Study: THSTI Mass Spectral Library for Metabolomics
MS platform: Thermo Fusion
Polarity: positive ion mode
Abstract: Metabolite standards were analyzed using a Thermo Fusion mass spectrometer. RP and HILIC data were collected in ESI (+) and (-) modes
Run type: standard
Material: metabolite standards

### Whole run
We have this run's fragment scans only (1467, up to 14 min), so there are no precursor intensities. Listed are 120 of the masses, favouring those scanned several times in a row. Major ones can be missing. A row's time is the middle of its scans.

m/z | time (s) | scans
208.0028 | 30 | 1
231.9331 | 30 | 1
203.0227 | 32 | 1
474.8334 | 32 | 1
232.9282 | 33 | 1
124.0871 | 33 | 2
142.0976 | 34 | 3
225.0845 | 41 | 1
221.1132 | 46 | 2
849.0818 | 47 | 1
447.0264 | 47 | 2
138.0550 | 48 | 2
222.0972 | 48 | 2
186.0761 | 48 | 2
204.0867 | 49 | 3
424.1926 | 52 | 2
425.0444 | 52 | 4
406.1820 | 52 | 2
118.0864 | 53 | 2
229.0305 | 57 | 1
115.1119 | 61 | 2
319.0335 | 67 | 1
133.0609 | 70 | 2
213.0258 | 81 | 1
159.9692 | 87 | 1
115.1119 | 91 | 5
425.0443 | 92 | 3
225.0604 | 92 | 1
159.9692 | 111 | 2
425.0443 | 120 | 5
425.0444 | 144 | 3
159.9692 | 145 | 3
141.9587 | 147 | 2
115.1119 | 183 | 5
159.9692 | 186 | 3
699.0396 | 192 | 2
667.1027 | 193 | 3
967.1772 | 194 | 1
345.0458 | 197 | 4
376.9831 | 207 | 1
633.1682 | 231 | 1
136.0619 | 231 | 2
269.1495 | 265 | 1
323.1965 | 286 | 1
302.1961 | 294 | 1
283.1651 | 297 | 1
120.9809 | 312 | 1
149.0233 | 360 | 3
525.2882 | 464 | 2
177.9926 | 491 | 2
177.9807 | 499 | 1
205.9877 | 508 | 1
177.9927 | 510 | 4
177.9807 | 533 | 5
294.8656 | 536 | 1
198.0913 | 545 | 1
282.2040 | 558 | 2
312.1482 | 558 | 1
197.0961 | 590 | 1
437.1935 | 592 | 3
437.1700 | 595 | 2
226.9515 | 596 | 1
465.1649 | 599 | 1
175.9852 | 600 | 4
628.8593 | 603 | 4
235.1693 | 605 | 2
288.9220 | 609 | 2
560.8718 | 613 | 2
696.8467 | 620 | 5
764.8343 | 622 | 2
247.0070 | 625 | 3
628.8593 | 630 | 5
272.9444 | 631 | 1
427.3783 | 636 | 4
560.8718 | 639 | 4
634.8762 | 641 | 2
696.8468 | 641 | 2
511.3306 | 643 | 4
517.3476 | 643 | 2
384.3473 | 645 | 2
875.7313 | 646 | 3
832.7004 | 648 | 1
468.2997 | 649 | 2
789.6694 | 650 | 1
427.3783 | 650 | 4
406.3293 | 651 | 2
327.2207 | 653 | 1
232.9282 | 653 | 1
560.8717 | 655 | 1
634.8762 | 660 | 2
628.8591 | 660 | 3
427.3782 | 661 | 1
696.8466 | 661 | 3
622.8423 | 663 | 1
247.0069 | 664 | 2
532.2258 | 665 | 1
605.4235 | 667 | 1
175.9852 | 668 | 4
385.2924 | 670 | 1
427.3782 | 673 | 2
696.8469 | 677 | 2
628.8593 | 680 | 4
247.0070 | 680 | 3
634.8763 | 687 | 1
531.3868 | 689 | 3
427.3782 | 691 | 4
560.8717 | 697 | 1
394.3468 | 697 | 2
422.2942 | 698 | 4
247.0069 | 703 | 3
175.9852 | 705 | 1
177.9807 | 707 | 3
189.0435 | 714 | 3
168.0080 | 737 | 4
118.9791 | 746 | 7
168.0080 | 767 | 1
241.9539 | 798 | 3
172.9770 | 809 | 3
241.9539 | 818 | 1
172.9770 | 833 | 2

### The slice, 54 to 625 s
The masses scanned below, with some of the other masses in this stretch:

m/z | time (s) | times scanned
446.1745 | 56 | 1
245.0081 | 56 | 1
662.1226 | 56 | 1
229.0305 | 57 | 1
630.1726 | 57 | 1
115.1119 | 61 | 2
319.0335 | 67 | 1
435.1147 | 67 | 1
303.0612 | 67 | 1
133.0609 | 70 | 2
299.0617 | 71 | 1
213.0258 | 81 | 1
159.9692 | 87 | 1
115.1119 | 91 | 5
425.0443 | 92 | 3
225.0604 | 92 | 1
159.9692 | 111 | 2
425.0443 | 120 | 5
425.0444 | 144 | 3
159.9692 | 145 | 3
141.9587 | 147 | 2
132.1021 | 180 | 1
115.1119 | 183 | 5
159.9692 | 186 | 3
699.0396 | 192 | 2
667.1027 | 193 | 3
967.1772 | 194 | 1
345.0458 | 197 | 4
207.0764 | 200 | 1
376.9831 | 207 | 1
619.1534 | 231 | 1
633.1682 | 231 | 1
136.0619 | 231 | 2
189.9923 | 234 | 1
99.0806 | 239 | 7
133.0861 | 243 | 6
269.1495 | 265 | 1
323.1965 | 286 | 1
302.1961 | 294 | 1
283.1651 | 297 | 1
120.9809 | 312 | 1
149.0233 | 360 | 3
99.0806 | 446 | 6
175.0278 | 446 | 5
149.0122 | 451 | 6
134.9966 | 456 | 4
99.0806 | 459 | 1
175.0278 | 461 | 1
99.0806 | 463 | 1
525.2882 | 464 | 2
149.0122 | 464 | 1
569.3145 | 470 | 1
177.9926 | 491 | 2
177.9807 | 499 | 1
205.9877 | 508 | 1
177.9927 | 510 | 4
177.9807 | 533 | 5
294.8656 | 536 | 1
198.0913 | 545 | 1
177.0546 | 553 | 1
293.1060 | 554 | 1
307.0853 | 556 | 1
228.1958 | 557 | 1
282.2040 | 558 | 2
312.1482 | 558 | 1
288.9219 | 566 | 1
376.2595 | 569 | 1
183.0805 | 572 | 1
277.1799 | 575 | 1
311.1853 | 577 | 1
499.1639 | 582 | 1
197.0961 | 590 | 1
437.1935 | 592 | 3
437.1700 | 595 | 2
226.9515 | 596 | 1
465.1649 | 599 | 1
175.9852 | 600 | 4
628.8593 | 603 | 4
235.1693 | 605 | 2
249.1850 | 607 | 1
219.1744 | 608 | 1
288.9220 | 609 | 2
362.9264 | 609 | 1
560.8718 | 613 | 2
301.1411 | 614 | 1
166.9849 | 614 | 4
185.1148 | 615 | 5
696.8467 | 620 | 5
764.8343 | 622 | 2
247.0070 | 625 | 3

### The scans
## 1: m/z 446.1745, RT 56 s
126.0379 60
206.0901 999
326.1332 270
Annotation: C16H29N3NaO10+; most likely C16H29N3O10 as [M+Na]+. No structure assigned. Likely class: Organooxygen compounds. This ion alone may not settle the call.

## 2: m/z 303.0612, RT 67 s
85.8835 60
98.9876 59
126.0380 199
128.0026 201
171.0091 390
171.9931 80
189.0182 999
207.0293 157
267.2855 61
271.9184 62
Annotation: Tentative composition C14H11N2O6+. Likely class: Carboxylic acids and derivatives.

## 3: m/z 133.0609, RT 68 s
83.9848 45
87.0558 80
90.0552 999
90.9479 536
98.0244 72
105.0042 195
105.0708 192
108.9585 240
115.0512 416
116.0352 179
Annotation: Fragments: 116.0352 C4H6NO3+, 115.0512 C4H7N2O2+, 98.0244 C4H4NO2+, 90.0552 C3H8NO2+, 87.0558 C3H7N2O+. C4H9N2O3+; most likely C4H8N2O3 as [M+H]+. No structure assigned.

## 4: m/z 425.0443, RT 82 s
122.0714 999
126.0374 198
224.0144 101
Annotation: Fragments: 126.0374 C6H8NS+, 122.0714 C6H8N3+. Composition C12H19N4O7P2S+; not identified further. Likely class: Diazines.

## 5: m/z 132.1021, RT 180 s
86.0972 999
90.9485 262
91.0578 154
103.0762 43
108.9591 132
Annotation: Fragment formulas: 103.0762 C5H11O2+, 86.0972 C5H12N+. C6H14NO2+; most likely C6H13NO2 as [M+H]+. No structure assigned. Likely class: Carboxylic acids and derivatives.
Candidates for C6H13NO2 [M+H]+, with the chance of each:
- Leucine, CC(C)CC(N)C(=O)O (37%)
- not listed (63%)

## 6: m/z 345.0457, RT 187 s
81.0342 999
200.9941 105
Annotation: [M+Na]+ of C10H15N2O8P; probably Thymidine 5'-monophosphate, Cc1cn(C2CC(O)C(COP(=O)(O)O)O2)c(=O)nc1O or a near isomer. Likely class: Pyrimidine nucleotides.
Candidates for C10H15N2O8P [M+Na]+, with the chance of each:
- Thymidine 5'-monophosphate, Cc1cn(C2CC(O)C(COP(=O)(O)O)O2)c(=O)nc1O (50%)
- not listed (50%)

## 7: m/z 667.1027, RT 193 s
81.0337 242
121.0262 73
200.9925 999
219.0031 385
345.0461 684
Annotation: Appears at about the same time as scan 6, and the two masses fit one molecule, C10H15N2O8P, as [M+Na]+ there and [2M+Na]+ here. The ion is then C20H30N4NaO16P2+.

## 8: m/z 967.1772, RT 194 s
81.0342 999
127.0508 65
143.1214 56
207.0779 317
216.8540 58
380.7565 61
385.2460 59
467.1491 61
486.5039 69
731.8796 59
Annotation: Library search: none. Formula: undetermined. Fragments with one fitting formula: 127.0508 C5H7N2O2+, 81.0342 C5H5O+.

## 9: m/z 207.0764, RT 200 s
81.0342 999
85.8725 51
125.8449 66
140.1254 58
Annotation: C10H11N2O3+; most likely C10H10N2O3 as [M+H]+. No structure assigned.
Candidates for C10H12N2O4 [M+H-H2O]+, with the chance of each:
- Stavudine, Cc1cn(C2C=CC(CO)O2)c(=O)nc1O (11%)
- not listed (89%)

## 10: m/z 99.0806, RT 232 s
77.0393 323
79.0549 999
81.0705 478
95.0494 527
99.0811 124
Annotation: C6H11O+; most likely C6H10O as [M+H]+. No structure assigned.

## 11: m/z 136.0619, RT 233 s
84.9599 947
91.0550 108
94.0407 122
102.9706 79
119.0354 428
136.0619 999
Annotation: Composition C5H6N5+; not identified further.

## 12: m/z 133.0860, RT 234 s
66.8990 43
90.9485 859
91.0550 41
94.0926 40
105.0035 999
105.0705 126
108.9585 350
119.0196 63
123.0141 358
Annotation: Tentative composition C6H13O3+. Some main peaks are unassigned, so the spectrum may be mixed.

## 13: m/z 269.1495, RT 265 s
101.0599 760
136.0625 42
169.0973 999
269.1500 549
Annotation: Fragment formulas: 169.0973 C8H13N2O2+, 101.0599 C5H9O2+. Tentative composition C13H21N2O4+.
Candidates for C13H21N2O4 [M]+, with the chance of each:
- O=C(O)CCCCn1cc[n+](CCCCC(=O)O)c1 (in silico) (14%)
- not listed (86%)

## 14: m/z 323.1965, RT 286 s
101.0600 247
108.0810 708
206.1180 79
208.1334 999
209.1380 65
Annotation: Assigned product ions: 208.1334 C12H18NO2+, 108.0810 C7H10N+. Tentative composition C17H27N2O4+.

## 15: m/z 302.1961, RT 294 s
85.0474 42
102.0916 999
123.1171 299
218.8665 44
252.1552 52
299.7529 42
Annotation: Peaks explained: 123.1171 C9H15+, 102.0916 C5H12NO+. Composition C15H28NO5+; not identified further.

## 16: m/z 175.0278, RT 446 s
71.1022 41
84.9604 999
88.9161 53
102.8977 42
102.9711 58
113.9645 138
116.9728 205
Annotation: Likely inorganic or metal-containing ion.

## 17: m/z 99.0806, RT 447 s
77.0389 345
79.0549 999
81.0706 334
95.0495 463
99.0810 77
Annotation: C6H11O+; most likely C6H10O as [M+H]+. No structure assigned.

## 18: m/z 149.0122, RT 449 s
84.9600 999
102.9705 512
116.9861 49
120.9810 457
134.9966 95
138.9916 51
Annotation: Likely inorganic or metal-containing ion.

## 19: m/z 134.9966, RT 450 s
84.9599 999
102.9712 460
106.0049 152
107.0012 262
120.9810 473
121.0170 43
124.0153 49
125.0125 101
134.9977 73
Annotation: Likely metal adduct ion.

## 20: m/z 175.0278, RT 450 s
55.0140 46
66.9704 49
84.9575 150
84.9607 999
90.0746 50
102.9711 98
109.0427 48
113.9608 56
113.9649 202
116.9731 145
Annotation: Likely inorganic or metal-containing ion.

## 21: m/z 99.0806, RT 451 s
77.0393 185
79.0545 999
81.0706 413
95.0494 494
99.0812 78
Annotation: C6H11O+; most likely C6H10O as [M+H]+. No structure assigned.

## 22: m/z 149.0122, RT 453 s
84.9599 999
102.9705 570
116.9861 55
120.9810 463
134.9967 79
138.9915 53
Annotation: Likely inorganic or metal-containing ion.

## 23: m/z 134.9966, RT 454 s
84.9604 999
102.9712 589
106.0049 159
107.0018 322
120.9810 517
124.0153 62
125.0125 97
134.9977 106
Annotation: Reads as calcium adduct ion (CaC2H7O4+).

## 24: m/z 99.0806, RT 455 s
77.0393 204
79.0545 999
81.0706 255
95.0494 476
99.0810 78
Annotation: C6H11O+; most likely C6H10O as [M+H]+. No structure assigned.

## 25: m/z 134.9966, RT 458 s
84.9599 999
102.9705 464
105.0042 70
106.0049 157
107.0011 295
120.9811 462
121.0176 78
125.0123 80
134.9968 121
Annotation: Reads as calcium adduct ion (CaC2H7O4+).

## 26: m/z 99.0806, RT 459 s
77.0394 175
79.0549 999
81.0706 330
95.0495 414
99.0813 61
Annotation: C6H11O+; most likely C6H10O as [M+H]+. No structure assigned.

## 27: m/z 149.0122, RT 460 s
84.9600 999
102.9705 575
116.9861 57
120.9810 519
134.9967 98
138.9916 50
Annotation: Likely inorganic or metal-containing ion.

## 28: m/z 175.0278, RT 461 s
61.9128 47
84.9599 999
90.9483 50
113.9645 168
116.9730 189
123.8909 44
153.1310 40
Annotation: Likely inorganic or metal-containing ion. A better scan would help confirm this.

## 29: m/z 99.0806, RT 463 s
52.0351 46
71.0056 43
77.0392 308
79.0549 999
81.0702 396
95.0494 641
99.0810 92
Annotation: C6H11O+; most likely C6H10O as [M+H]+. No structure assigned.

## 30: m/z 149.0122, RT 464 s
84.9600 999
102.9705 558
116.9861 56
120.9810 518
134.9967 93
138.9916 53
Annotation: Likely inorganic or metal-containing ion.

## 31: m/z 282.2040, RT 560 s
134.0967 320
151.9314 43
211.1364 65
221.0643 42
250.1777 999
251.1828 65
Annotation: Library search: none. Formula: undetermined. Precursor loses CH4O to 250.1777.

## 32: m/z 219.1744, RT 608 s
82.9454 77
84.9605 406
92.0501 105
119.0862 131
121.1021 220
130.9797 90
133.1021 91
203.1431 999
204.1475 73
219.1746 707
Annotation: Peaks explained: 203.1431 C14H19O+, 121.1021 C9H13+. Composition C15H23O+; not identified further.
Candidates for C15H22O [M+H]+, with the chance of each:
- 3,5-Di-tert-butylbenzaldehyde, CC(C)(C)c1cc(C=O)cc(C(C)(C)C)c1 (17%)
- not listed (83%)

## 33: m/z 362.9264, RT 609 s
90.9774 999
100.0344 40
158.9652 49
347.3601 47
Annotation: Likely salt cluster ion.

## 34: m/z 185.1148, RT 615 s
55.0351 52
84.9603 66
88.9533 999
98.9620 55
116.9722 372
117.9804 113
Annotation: Likely inorganic or metal-containing ion.

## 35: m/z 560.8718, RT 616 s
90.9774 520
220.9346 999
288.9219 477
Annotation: Likely inorganic or metal-containing ion.

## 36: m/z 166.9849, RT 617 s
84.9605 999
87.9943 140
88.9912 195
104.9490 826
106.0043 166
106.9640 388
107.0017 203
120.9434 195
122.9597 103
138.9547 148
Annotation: Likely inorganic or metal-containing ion.

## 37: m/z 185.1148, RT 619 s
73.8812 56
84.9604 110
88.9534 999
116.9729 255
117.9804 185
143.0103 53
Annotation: Likely inorganic or metal-containing ion.

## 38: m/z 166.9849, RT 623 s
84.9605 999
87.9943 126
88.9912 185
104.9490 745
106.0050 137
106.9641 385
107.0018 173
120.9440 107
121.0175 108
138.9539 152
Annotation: Likely inorganic or metal-containing ion.

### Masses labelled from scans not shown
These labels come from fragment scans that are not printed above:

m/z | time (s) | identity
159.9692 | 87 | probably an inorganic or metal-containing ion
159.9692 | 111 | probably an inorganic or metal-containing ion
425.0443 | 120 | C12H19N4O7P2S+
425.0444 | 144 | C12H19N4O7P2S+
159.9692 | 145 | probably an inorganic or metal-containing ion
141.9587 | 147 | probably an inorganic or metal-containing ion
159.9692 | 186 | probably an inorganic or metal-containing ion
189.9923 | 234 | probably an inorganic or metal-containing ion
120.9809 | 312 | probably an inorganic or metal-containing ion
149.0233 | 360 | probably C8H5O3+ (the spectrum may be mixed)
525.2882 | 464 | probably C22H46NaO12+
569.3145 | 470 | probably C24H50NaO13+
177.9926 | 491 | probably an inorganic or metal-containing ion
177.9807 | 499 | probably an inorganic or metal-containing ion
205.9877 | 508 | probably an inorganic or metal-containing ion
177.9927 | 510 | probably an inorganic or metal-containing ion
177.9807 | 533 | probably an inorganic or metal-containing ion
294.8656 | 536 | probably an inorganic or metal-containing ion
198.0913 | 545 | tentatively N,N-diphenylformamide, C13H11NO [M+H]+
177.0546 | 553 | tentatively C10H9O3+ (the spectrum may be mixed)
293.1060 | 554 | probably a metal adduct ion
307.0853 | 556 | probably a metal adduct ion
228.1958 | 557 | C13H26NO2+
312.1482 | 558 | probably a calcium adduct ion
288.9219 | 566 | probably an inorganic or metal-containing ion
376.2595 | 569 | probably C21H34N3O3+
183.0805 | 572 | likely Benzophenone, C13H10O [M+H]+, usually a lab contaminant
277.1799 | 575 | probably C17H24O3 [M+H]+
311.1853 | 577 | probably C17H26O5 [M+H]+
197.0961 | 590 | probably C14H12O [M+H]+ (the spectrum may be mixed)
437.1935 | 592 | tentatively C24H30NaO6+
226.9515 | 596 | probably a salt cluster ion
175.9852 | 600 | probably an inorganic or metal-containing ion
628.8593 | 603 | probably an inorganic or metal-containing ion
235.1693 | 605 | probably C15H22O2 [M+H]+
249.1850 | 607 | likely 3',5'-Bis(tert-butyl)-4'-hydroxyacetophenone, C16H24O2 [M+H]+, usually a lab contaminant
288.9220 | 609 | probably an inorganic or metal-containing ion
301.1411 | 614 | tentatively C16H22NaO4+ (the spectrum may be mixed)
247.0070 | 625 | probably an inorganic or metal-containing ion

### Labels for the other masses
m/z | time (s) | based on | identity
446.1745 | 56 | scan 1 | probably C16H29N3O10 [M+Na]+
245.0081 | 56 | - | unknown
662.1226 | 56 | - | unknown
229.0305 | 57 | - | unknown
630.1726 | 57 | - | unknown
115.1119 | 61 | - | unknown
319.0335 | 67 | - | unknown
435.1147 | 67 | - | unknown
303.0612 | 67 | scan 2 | tentatively C14H11N2O6+
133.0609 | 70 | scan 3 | probably C4H8N2O3 [M+H]+
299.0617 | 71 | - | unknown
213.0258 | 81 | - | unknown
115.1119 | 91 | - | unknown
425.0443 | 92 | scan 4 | C12H19N4O7P2S+
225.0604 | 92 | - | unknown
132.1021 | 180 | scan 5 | probably C6H13NO2 [M+H]+
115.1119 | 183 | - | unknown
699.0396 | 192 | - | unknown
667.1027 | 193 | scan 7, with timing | probably [2M+Na]+ of the molecule that gives 345.0458 (likely Thymidine 5'-monophosphate or an isomer)
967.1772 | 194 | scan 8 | unknown
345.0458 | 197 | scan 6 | likely Thymidine 5'-monophosphate or an isomer, C10H15N2O8P [M+Na]+
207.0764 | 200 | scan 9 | probably C10H10N2O3 [M+H]+
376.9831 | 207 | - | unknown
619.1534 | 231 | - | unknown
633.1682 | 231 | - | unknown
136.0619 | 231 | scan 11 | probably C5H6N5+
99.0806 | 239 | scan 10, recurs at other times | probably C6H10O [M+H]+ (perhaps background, or a peak's tail)
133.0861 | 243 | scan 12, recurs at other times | tentatively C6H13O3+ (the spectrum may be mixed) (perhaps background, or a peak's tail)
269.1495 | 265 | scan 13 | tentatively C13H21N2O4+
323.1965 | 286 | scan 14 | tentatively C17H27N2O4+
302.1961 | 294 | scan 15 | C15H28NO5+
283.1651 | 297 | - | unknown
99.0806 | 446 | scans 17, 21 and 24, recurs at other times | probably C6H10O [M+H]+ (perhaps background, or a peak's tail)
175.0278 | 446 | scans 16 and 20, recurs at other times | probably an inorganic or metal-containing ion (perhaps background, or a peak's tail)
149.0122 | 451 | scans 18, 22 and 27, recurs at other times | probably an inorganic or metal-containing ion (perhaps background, or a peak's tail)
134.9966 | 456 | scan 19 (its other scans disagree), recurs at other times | probably a metal adduct ion (perhaps background, or a peak's tail)
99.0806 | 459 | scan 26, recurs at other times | probably C6H10O [M+H]+ (perhaps background, or a peak's tail)
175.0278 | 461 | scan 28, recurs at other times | probably an inorganic or metal-containing ion (perhaps background, or a peak's tail)
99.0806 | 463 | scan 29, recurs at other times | probably C6H10O [M+H]+ (perhaps background, or a peak's tail)
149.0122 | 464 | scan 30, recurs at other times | probably an inorganic or metal-containing ion (perhaps background, or a peak's tail)
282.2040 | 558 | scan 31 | unknown
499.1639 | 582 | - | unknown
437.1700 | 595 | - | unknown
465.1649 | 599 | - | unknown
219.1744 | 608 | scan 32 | C15H23O+
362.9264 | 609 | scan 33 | probably a salt cluster ion
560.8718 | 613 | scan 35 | probably an inorganic or metal-containing ion
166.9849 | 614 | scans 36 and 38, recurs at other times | probably an inorganic or metal-containing ion (perhaps background, or a peak's tail)
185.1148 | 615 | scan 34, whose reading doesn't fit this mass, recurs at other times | unknown (perhaps background, or a peak's tail)
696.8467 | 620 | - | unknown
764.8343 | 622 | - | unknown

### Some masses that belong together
- At 197 s, 2 masses probably come from one molecule, likely Thymidine 5'-monophosphate or an isomer (C10H15N2O8P): 345.0458 [M+Na]+ and 667.1027 [2M+Na]+.